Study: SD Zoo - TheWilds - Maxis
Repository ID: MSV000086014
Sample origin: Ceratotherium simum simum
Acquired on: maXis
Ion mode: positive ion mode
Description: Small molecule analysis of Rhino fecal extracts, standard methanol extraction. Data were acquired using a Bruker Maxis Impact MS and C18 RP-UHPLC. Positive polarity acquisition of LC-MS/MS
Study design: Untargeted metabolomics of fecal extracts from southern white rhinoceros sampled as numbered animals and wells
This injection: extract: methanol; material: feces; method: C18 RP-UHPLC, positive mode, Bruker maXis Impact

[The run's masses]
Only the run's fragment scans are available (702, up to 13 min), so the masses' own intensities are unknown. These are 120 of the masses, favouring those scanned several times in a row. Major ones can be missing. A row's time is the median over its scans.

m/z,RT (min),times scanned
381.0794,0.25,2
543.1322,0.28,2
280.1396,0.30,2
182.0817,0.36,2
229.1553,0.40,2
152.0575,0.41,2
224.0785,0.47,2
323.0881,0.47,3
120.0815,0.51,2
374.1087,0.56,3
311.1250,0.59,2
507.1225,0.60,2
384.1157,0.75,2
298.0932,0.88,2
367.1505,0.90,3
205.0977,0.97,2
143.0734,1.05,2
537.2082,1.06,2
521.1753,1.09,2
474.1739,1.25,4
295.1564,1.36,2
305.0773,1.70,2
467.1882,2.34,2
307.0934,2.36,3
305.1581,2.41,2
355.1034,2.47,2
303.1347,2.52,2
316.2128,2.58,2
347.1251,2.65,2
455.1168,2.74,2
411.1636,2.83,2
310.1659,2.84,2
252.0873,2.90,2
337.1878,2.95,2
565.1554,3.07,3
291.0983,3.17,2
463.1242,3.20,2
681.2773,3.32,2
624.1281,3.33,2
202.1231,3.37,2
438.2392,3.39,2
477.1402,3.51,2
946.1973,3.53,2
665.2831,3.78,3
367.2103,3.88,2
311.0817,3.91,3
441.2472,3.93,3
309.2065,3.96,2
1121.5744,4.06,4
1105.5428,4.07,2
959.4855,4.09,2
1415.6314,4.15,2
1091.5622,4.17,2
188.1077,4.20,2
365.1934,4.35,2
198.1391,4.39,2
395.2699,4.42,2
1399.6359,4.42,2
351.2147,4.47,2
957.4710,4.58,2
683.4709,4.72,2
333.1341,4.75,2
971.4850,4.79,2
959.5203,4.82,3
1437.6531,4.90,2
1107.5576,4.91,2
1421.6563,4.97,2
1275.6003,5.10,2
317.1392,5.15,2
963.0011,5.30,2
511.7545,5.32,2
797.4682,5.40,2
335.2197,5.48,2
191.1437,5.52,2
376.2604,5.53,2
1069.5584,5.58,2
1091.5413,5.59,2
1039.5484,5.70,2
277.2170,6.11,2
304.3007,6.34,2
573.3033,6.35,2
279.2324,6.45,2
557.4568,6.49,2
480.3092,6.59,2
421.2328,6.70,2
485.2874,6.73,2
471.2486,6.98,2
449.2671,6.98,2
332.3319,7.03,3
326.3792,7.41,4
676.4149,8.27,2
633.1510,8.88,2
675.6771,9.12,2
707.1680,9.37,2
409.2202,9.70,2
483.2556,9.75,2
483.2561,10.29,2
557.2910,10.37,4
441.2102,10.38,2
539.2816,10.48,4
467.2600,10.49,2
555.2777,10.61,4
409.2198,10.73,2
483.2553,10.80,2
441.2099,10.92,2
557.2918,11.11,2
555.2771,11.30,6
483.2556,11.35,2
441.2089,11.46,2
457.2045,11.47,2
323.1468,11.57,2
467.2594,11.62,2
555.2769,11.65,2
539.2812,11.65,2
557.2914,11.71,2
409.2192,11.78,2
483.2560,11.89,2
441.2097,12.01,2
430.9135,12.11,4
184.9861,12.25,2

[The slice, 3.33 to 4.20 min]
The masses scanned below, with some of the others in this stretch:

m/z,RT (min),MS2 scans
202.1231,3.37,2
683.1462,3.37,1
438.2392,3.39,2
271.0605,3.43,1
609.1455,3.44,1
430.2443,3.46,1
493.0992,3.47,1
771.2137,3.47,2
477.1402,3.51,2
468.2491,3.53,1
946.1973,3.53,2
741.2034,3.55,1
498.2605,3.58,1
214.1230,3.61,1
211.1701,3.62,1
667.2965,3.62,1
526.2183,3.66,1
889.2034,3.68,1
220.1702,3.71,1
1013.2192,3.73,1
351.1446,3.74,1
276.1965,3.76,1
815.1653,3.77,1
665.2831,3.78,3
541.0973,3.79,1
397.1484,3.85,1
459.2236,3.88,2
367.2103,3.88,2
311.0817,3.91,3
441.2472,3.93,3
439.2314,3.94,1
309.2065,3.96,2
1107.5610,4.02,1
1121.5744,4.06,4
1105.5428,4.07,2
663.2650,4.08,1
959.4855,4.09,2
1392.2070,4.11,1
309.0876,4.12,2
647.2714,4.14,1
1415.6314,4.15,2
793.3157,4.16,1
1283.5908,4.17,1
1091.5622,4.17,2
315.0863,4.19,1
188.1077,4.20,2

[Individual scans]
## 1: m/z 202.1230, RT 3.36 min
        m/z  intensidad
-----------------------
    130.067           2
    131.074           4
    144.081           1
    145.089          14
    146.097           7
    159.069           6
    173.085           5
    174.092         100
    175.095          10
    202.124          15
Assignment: Neutral losses: C2H4 to 174.092. [M+H]+ of C13H15NO; best candidate, uncertain: 6-ethoxy-2,4-dimethylquinoline, CCOc1ccc2nc(C)cc(C)c2c1.
Possible structures for C13H15NO [M+H]+ (probability):
- 0.68 6-ethoxy-2,4-dimethylquinoline, CCOc1ccc2nc(C)cc(C)c2c1
- 0.32 none of these

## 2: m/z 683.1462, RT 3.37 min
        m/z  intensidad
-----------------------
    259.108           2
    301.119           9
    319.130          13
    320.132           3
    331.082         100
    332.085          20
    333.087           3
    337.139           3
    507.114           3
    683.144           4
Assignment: Composition C29H31O19+; not identified further.

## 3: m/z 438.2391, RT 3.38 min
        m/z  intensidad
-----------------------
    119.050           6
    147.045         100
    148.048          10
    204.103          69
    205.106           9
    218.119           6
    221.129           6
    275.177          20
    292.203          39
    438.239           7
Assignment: [M+H]+, C25H31N3O4, O=C(C=Cc1ccc(O)cc1)NCCCCNCCCNC(=O)C=Cc1ccc(O)cc1, Dicoumaroyl Spermidine [level 2]

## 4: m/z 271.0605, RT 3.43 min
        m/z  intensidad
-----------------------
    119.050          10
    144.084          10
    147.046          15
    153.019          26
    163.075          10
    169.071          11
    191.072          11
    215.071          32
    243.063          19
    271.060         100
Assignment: Composition C15H11O5+; not identified further.

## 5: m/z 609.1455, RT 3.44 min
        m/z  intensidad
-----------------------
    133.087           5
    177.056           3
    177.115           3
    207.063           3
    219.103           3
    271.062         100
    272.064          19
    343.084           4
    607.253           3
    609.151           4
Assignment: Composition C27H29O16+; not identified further.
Possible structures for C27H28O16 [M+H]+ (probability):
- 0.16 O=C(OC1OC(CO)C(O)C(O)C1O)C1OC(Oc2cc(O)c3c(=O)cc(-c4ccc(O)cc4)oc3c2)C(O)C(O)C1O
- 0.08 O=C(O)C1OC(Oc2cc3oc(-c4ccccc4)cc(=O)c3c(O)c2OC2OC(CO)C(O)C(O)C2O)C(O)C(O)C1O
- 0.04 Apigenin 7-glucuronosyl-glucoside, O=C(O)C1OC(OCC2OC(Oc3cc(O)c4c(=O)cc(-c5ccc(O)cc5)oc4c3)C(O)C(O)C2O)C(O)C(O)C1O
- 0.72 none of these

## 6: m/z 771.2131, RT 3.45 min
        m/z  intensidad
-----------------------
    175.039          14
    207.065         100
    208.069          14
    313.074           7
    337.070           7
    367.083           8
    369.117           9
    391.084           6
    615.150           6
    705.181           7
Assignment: Composition C37H39O18+; not identified further.

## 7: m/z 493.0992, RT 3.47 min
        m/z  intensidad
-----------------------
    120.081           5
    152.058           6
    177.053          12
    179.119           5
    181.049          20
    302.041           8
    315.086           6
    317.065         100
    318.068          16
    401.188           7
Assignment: [M+H]+ of C22H20O13; a weak lead is COc1cc(-c2oc3cc(O)cc(O)c3c(=O)c2OC2OC(C(=O)O)C(O)C(O)C2O)ccc1O or something close to it.

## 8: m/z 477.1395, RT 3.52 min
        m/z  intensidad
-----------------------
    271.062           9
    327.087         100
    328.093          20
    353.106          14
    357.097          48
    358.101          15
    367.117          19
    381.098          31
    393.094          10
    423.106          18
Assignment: Likely COc1cc(-c2cc(=O)c3c(O)c(C4OC(CO)C(O)C(O)C4O)c(OC)cc3o2)ccc1O or a close isomer (C23H24O11, [M+H]+).

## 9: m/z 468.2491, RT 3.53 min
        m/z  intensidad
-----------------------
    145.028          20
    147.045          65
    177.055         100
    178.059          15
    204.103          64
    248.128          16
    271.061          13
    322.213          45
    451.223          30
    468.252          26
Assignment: Composition C26H34N3O5+; not identified further.

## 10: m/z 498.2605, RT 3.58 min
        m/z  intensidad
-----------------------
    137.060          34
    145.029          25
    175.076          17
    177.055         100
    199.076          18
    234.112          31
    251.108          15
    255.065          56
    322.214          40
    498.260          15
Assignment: [M+H]+ of C27H35N3O6; a weak lead is COc1cc(C=CC(=O)NCCCCN(CCCN)C(=O)C=Cc2ccc(O)c(OC)c2)ccc1O or something close to it.
Possible structures for C27H35N3O6 [M+H]+ (probability):
- 0.30 COc1cc(C=CC(=O)NCCCCN(CCCN)C(=O)C=Cc2ccc(O)c(OC)c2)ccc1O
- 0.28 Di-feruloyl-spermidine, COc1cc(C=CC(=O)NCCCCNCCCNC(=O)C=Cc2ccc(O)c(OC)c2)ccc1O
- 0.05 COc1cc(C=CC(=O)NCCCN(CCCCN)C(=O)C=Cc2ccc(O)c(OC)c2)ccc1O
- 0.05 COc1cc(C=CC(=O)N(CCCCNCCCN)C(=O)C=Cc2ccc(O)c(OC)c2)ccc1O
- 0.32 none of these

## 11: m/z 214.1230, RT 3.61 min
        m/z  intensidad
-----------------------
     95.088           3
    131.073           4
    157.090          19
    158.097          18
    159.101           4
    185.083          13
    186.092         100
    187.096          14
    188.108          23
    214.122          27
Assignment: C14H16NO+; most likely C14H15NO as [M+H]+. No structure assigned.

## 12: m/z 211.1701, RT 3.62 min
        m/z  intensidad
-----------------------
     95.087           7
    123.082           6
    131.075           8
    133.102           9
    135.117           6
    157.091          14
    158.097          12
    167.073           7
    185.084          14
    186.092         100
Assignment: Best ion formula, uncertain: C13H23O2+. The call may need more than this one scan. Some main peaks are unassigned, so the spectrum may be mixed.

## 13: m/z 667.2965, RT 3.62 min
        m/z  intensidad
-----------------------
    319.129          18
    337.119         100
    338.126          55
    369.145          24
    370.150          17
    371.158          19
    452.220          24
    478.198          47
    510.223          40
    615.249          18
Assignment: C34H43N4O10+; most likely C34H42N4O10 as [M+H]+. No structure assigned.
Possible structures for C34H42N4O10 [M+H]+ (probability):
- 0.16 COC(=O)C1C(=O)c2c([nH]c(CC3NC(=O)C(C)=C3CCO)c2C)C1c1[nH]c(CC2NC(=O)C(C(O)CO)=C2C)c(C)c1CCC(=O)O (in silico)
- 0.84 none of these

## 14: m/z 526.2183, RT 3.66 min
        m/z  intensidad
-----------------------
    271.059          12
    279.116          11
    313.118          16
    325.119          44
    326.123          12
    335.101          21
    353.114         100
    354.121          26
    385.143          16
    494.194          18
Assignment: Neutral losses: CH4O to 494.194. Best ion formula, uncertain: C27H32N3O8+.

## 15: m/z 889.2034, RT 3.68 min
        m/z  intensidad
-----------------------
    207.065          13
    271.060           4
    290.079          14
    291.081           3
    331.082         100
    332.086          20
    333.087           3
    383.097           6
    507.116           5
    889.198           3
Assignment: [M+H]+ of C40H40O23; a weak lead is Tricin 7-[sinapoyl-(->2)-glucuronyl-(1->2)-glucuronide], COc1cc(C=CC(=O)OC2C(OC3C(Oc4cc(O)c5c(=O)cc(-c6cc(OC)c(O)c(OC)c6)oc5c4)OC(C(=O)O)C(O)C3O)OC(C(=O)O)C(O)C2O)cc(OC)c1O or something close to it. Class: Flavonoids.

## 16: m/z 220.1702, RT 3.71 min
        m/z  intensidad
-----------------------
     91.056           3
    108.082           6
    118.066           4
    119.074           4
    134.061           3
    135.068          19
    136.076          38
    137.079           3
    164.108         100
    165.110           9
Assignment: [M+H]+, C14H21NO, CCOc1ccc2c(c1)C(C)CC(C)(C)N2, 6-Ethoxy-2,3,4-trimethyl-1,2,3,4-tetrahydroquinoline [level 2]

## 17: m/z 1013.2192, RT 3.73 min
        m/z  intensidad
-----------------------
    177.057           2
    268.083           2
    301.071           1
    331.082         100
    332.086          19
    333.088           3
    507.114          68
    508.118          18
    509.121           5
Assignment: Composition C46H45O26+; not identified further.

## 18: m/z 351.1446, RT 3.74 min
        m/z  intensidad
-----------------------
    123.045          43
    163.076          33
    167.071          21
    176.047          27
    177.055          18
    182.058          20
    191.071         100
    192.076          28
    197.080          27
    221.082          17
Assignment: C18H23O7+; most likely C18H22O7 as [M+H]+. No structure assigned.

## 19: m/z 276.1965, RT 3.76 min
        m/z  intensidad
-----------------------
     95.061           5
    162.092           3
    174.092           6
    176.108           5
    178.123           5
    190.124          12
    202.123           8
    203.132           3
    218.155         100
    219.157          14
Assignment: C17H26NO2+; most likely C17H25NO2 as [M+H]+. No structure assigned.

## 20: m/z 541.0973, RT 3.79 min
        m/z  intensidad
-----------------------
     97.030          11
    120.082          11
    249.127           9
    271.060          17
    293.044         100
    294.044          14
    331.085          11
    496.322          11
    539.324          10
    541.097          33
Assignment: Small ions: 120.082 C8H10N+, 97.030 C5H5O2+.

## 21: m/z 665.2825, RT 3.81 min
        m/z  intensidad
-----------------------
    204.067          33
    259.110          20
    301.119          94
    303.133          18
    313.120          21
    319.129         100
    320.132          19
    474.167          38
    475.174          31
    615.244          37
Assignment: C34H41N4O10+; most likely C34H40N4O10 as [M+H]+. No structure assigned.

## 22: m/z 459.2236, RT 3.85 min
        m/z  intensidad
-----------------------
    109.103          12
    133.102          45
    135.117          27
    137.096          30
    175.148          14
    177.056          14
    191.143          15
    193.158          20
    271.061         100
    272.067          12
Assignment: Neutral losses: C12H20O10 to 135.117. Best ion formula, uncertain: C22H35O10+.

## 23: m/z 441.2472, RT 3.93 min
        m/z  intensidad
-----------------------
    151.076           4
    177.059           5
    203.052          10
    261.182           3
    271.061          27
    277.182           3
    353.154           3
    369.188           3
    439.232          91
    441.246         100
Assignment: Best ion formula, uncertain: C21H38NaO8+. This scan alone may not settle the call.

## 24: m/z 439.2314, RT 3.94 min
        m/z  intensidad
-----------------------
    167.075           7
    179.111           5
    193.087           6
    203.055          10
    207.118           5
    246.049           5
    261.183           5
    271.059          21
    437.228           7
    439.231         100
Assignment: No confident match or formula.

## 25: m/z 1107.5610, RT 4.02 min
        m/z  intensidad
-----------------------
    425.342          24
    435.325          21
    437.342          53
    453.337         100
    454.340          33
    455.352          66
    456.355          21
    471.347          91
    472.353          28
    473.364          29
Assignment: C53H87O24+; most likely C53H86O24 as [M+H]+. No structure assigned.

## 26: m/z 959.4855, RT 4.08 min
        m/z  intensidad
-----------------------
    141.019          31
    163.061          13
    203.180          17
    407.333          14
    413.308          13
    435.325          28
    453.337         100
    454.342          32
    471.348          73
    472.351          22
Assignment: [M+H]+ of C47H74O20; a weak lead is CC1(C)CCC2(C(=O)OC3OC(CO)C(O)C(O)C3O)CCC3(C)C(=CCC4C5(C)CC(O)C(OC6OC(C(=O)O)C(O)C(OC7OCC(O)C(O)C7O)C6O)C(C)(CO)C5CCC43C)C2C1 or something close to it.
Possible structures for C47H74O20 [M+H]+ (probability):
- 0.10 CC1(C)CCC2(C(=O)OC3OC(CO)C(O)C(O)C3O)CCC3(C)C(=CCC4C5(C)CC(O)C(OC6OC(C(=O)O)C(O)C(OC7OCC(O)C(O)C7O)C6O)C(C)(CO)C5CCC43C)C2C1
- 0.90 none of these

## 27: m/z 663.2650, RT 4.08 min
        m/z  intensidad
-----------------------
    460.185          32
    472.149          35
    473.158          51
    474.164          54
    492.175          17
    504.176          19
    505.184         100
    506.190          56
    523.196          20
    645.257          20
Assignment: Neutral losses: H2O to 645.257, C8H13NO5 to 460.185. Best ion formula, uncertain: C34H39N4O10+.

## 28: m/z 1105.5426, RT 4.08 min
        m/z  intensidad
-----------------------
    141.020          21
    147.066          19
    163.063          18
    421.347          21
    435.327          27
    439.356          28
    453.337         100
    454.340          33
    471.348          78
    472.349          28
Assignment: [M+H]+ of C53H84O24; a weak lead is CC1OC(OC2C(OC3C(OC4CCC5(C)C(CCC6(C)C5CC=C5C7CC(C)(C(=O)OC8OC(CO)C(O)C(O)C8O)CC(O)C7(C)CCC56C)C4(C)CO)OC(C(=O)O)C(O)C3O)OCC(O)C2O)C(O)C(O)C1O or something close to it.

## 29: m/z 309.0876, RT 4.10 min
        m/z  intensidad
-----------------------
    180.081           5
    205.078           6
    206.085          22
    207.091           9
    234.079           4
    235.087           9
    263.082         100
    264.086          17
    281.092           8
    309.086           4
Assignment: Neutral losses: CH2O2 to 263.082. [M+H]+ of C17H12N2O4, probably Flazin, O=C(O)c1cc2c([nH]c3ccccc32)c(-c2ccc(CO)o2)n1. Class: Harmala alkaloids.
Possible structures for C17H12N2O4 [M+H]+ (probability):
- 0.81 Flazin, O=C(O)c1cc2c([nH]c3ccccc32)c(-c2ccc(CO)o2)n1
- 0.19 none of these

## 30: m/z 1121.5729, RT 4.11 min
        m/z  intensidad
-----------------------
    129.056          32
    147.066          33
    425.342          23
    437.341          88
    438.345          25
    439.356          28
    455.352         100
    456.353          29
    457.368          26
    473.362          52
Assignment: C54H89O24+; most likely C54H88O24 as [M+H]+. No structure assigned. Class: Prenol lipids.

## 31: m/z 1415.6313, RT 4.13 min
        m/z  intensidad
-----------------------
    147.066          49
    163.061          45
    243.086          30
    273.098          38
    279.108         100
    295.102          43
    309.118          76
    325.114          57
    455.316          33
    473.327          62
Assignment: No annotation.

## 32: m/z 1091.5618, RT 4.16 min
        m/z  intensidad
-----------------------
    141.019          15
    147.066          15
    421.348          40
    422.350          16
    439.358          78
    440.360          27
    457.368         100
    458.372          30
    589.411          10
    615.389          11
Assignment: C53H87O23+; most likely C53H86O23 as [M+H]+. No structure assigned.
Possible structures for C53H86O23 [M+H]+ (probability):
- 0.16 Kudzusaponin SA3, CC1OC(OC2C(OC3C(OC4CCC5(C)C(CCC6(C)C5CC=C5C7CC(C)(C)C(O)C(OC8OCC(O)C(O)C8O)C7(C)CCC56C)C4(C)CO)OC(C(=O)O)C(O)C3O)OC(CO)C(O)C2O)C(O)C(O)C1O
- 0.84 none of these

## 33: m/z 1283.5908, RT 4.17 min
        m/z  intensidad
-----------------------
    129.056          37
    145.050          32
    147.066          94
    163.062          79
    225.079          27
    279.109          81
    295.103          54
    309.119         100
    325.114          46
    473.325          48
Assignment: Composition C59H95O30+; not identified further.

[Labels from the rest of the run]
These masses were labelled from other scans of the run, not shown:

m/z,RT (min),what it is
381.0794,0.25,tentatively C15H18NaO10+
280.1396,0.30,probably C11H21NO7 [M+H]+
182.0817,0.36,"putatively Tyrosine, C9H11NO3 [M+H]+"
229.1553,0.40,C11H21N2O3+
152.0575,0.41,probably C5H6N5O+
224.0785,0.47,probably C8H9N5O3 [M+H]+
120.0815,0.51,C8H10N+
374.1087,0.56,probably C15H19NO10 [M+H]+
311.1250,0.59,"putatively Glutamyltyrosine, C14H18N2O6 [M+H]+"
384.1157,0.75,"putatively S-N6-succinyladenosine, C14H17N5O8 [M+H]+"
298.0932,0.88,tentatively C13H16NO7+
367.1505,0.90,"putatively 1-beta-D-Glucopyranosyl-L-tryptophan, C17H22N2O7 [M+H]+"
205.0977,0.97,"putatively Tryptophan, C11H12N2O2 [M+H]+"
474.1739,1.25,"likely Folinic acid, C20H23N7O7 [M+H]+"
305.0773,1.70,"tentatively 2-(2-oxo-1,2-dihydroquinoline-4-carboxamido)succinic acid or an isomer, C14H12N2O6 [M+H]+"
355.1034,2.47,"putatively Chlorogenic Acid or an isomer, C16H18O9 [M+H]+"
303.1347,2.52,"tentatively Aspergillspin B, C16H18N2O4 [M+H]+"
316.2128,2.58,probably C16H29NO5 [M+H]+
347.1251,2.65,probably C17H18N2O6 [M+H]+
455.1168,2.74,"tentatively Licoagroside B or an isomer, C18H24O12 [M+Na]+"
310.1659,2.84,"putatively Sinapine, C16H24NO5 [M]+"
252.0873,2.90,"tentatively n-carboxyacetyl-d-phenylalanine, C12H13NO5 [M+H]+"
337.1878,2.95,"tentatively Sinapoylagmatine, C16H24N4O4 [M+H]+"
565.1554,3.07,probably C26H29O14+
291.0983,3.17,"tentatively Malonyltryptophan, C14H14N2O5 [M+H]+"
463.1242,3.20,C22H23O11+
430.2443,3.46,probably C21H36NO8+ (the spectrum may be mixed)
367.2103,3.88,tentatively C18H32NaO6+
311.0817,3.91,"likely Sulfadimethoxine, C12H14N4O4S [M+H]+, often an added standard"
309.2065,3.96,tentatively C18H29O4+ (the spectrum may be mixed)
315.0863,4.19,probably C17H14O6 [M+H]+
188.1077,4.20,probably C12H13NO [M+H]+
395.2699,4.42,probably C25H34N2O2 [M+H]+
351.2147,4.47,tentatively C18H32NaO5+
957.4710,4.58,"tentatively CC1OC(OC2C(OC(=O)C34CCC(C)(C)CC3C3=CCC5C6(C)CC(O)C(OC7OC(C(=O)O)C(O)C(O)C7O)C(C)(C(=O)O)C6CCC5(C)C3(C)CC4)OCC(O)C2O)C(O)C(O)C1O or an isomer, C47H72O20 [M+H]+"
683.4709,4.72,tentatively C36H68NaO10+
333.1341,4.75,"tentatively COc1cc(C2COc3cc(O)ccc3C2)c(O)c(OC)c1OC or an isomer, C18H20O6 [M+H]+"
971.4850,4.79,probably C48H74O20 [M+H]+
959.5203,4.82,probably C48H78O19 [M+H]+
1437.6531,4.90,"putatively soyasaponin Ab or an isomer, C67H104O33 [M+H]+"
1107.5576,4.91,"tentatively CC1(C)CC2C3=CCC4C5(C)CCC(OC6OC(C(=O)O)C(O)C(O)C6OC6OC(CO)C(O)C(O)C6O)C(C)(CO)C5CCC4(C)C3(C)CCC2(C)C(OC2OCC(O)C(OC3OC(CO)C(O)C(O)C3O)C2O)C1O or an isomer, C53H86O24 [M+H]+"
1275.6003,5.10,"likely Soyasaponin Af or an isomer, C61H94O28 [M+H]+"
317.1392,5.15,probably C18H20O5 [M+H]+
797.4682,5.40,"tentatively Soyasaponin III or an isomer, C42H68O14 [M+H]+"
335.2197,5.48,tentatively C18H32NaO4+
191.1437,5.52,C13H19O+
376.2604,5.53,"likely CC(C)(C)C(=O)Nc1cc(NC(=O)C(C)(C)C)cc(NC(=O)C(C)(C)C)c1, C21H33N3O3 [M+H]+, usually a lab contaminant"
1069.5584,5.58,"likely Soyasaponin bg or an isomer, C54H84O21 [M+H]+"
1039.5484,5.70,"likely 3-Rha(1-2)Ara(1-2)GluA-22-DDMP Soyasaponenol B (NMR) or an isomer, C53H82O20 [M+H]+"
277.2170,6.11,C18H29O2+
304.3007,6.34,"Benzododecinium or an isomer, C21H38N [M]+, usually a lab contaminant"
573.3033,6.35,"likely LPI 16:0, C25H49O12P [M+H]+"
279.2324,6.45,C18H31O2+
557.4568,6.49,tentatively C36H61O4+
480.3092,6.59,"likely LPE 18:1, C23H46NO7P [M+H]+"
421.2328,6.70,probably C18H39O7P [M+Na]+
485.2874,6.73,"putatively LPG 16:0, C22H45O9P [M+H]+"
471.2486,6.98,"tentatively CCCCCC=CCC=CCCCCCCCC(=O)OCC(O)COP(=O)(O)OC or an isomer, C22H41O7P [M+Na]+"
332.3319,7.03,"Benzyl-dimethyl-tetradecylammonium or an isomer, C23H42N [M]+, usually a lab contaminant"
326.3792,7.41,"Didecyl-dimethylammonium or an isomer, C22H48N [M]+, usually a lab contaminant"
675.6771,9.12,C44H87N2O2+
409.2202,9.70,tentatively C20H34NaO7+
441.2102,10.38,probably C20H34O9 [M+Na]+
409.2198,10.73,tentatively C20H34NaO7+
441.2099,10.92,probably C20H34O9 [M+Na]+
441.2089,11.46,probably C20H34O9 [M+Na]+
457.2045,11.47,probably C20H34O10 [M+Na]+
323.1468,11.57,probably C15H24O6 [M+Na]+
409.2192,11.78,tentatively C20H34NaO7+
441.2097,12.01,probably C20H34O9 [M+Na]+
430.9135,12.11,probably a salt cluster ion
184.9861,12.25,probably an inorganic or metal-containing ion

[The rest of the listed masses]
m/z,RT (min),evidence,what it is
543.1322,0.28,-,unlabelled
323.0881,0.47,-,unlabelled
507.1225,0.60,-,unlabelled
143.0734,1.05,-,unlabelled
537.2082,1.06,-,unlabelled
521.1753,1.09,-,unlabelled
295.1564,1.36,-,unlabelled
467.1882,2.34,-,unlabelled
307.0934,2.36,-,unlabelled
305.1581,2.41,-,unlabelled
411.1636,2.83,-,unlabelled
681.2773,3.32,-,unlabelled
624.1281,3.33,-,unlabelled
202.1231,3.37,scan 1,"tentatively 6-ethoxy-2,4-dimethylquinoline, C13H15NO [M+H]+"
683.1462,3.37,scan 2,C29H31O19+
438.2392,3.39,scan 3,"putatively Dicoumaroyl Spermidine, C25H31N3O4 [M+H]+"
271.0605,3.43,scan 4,probably C15H11O5+
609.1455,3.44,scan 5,C27H29O16+
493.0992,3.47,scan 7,"tentatively COc1cc(-c2oc3cc(O)cc(O)c3c(=O)c2OC2OC(C(=O)O)C(O)C(O)C2O)ccc1O or an isomer, C22H20O13 [M+H]+"
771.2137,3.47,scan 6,C37H39O18+
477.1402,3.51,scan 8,"likely COc1cc(-c2cc(=O)c3c(O)c(C4OC(CO)C(O)C(O)C4O)c(OC)cc3o2)ccc1O or an isomer, C23H24O11 [M+H]+"
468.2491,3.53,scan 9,C26H34N3O5+
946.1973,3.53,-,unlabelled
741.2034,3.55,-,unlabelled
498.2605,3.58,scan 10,"tentatively COc1cc(C=CC(=O)NCCCCN(CCCN)C(=O)C=Cc2ccc(O)c(OC)c2)ccc1O or an isomer, C27H35N3O6 [M+H]+"
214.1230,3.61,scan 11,probably C14H15NO [M+H]+
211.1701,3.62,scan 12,tentatively C13H23O2+ (the spectrum may be mixed)
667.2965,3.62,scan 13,probably C34H42N4O10 [M+H]+
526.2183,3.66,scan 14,tentatively C27H32N3O8+
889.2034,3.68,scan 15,"tentatively Tricin 7-[sinapoyl-(->2)-glucuronyl-(1->2)-glucuronide] or an isomer, C40H40O23 [M+H]+"
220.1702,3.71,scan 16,"putatively 6-Ethoxy-2,3,4-trimethyl-1,2,3,4-tetrahydroquinoline, C14H21NO [M+H]+, usually a lab contaminant"
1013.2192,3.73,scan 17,C46H45O26+
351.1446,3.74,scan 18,probably C18H22O7 [M+H]+
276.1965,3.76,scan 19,probably C17H25NO2 [M+H]+
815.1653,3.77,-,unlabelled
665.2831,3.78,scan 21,probably C34H40N4O10 [M+H]+
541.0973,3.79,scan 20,unlabelled
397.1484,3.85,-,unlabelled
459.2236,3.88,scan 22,tentatively C22H35O10+
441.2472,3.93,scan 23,tentatively C21H38NaO8+
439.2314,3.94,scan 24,unlabelled
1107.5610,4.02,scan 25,probably C53H86O24 [M+H]+
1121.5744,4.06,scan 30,probably C54H88O24 [M+H]+
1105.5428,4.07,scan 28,"tentatively CC1OC(OC2C(OC3C(OC4CCC5(C)C(CCC6(C)C5CC=C5C7CC(C)(C(=O)OC8OC(CO)C(O)C(O)C8O)CC(O)C7(C)CCC56C)C4(C)CO)OC(C(=O)O)C(O)C3O)OCC(O)C2O)C(O)C(O)C1O or an isomer, C53H84O24 [M+H]+"
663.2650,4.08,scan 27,tentatively C34H39N4O10+
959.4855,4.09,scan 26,"tentatively CC1(C)CCC2(C(=O)OC3OC(CO)C(O)C(O)C3O)CCC3(C)C(=CCC4C5(C)CC(O)C(OC6OC(C(=O)O)C(O)C(OC7OCC(O)C(O)C7O)C6O)C(C)(CO)C5CCC43C)C2C1 or an isomer, C47H74O20 [M+H]+"
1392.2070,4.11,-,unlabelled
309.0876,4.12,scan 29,"likely Flazin, C17H12N2O4 [M+H]+"
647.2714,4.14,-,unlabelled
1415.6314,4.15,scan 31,unlabelled
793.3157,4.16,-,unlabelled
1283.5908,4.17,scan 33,C59H95O30+
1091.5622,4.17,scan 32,probably C53H86O23 [M+H]+
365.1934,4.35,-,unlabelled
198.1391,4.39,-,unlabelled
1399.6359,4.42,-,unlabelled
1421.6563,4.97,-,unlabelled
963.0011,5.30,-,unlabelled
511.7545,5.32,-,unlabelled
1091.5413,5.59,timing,probably [M+Na]+ of the molecule that gives 1069.5584 (likely Soyasaponin bg or an isomer)
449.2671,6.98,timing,probably [M+H]+ of the molecule that gives 471.2486 (tentatively CCCCCC=CCC=CCCCCCCCC(=O)OCC(O)COP(=O)(O)OC or an isomer)
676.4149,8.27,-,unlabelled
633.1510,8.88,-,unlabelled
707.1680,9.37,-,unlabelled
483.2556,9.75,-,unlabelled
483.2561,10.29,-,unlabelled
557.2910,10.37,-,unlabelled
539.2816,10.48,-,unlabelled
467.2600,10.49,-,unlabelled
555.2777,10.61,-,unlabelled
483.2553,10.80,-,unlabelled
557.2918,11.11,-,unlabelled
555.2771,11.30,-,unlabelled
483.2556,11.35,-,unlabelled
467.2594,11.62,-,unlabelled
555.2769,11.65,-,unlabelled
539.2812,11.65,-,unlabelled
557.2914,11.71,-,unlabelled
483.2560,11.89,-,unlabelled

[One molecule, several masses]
- At 5.58 min, 2 masses probably come from one molecule, likely Soyasaponin bg or an isomer (C54H84O21): 1069.5584 [M+H]+ and 1091.5413 [M+Na]+.
- At 6.98 min, 2 masses probably come from one molecule, tentatively CCCCCC=CCC=CCCCCCCCC(=O)OCC(O)COP(=O)(O)OC or an isomer (C22H41O7P): 471.2486 [M+Na]+ and 449.2671 [M+H]+.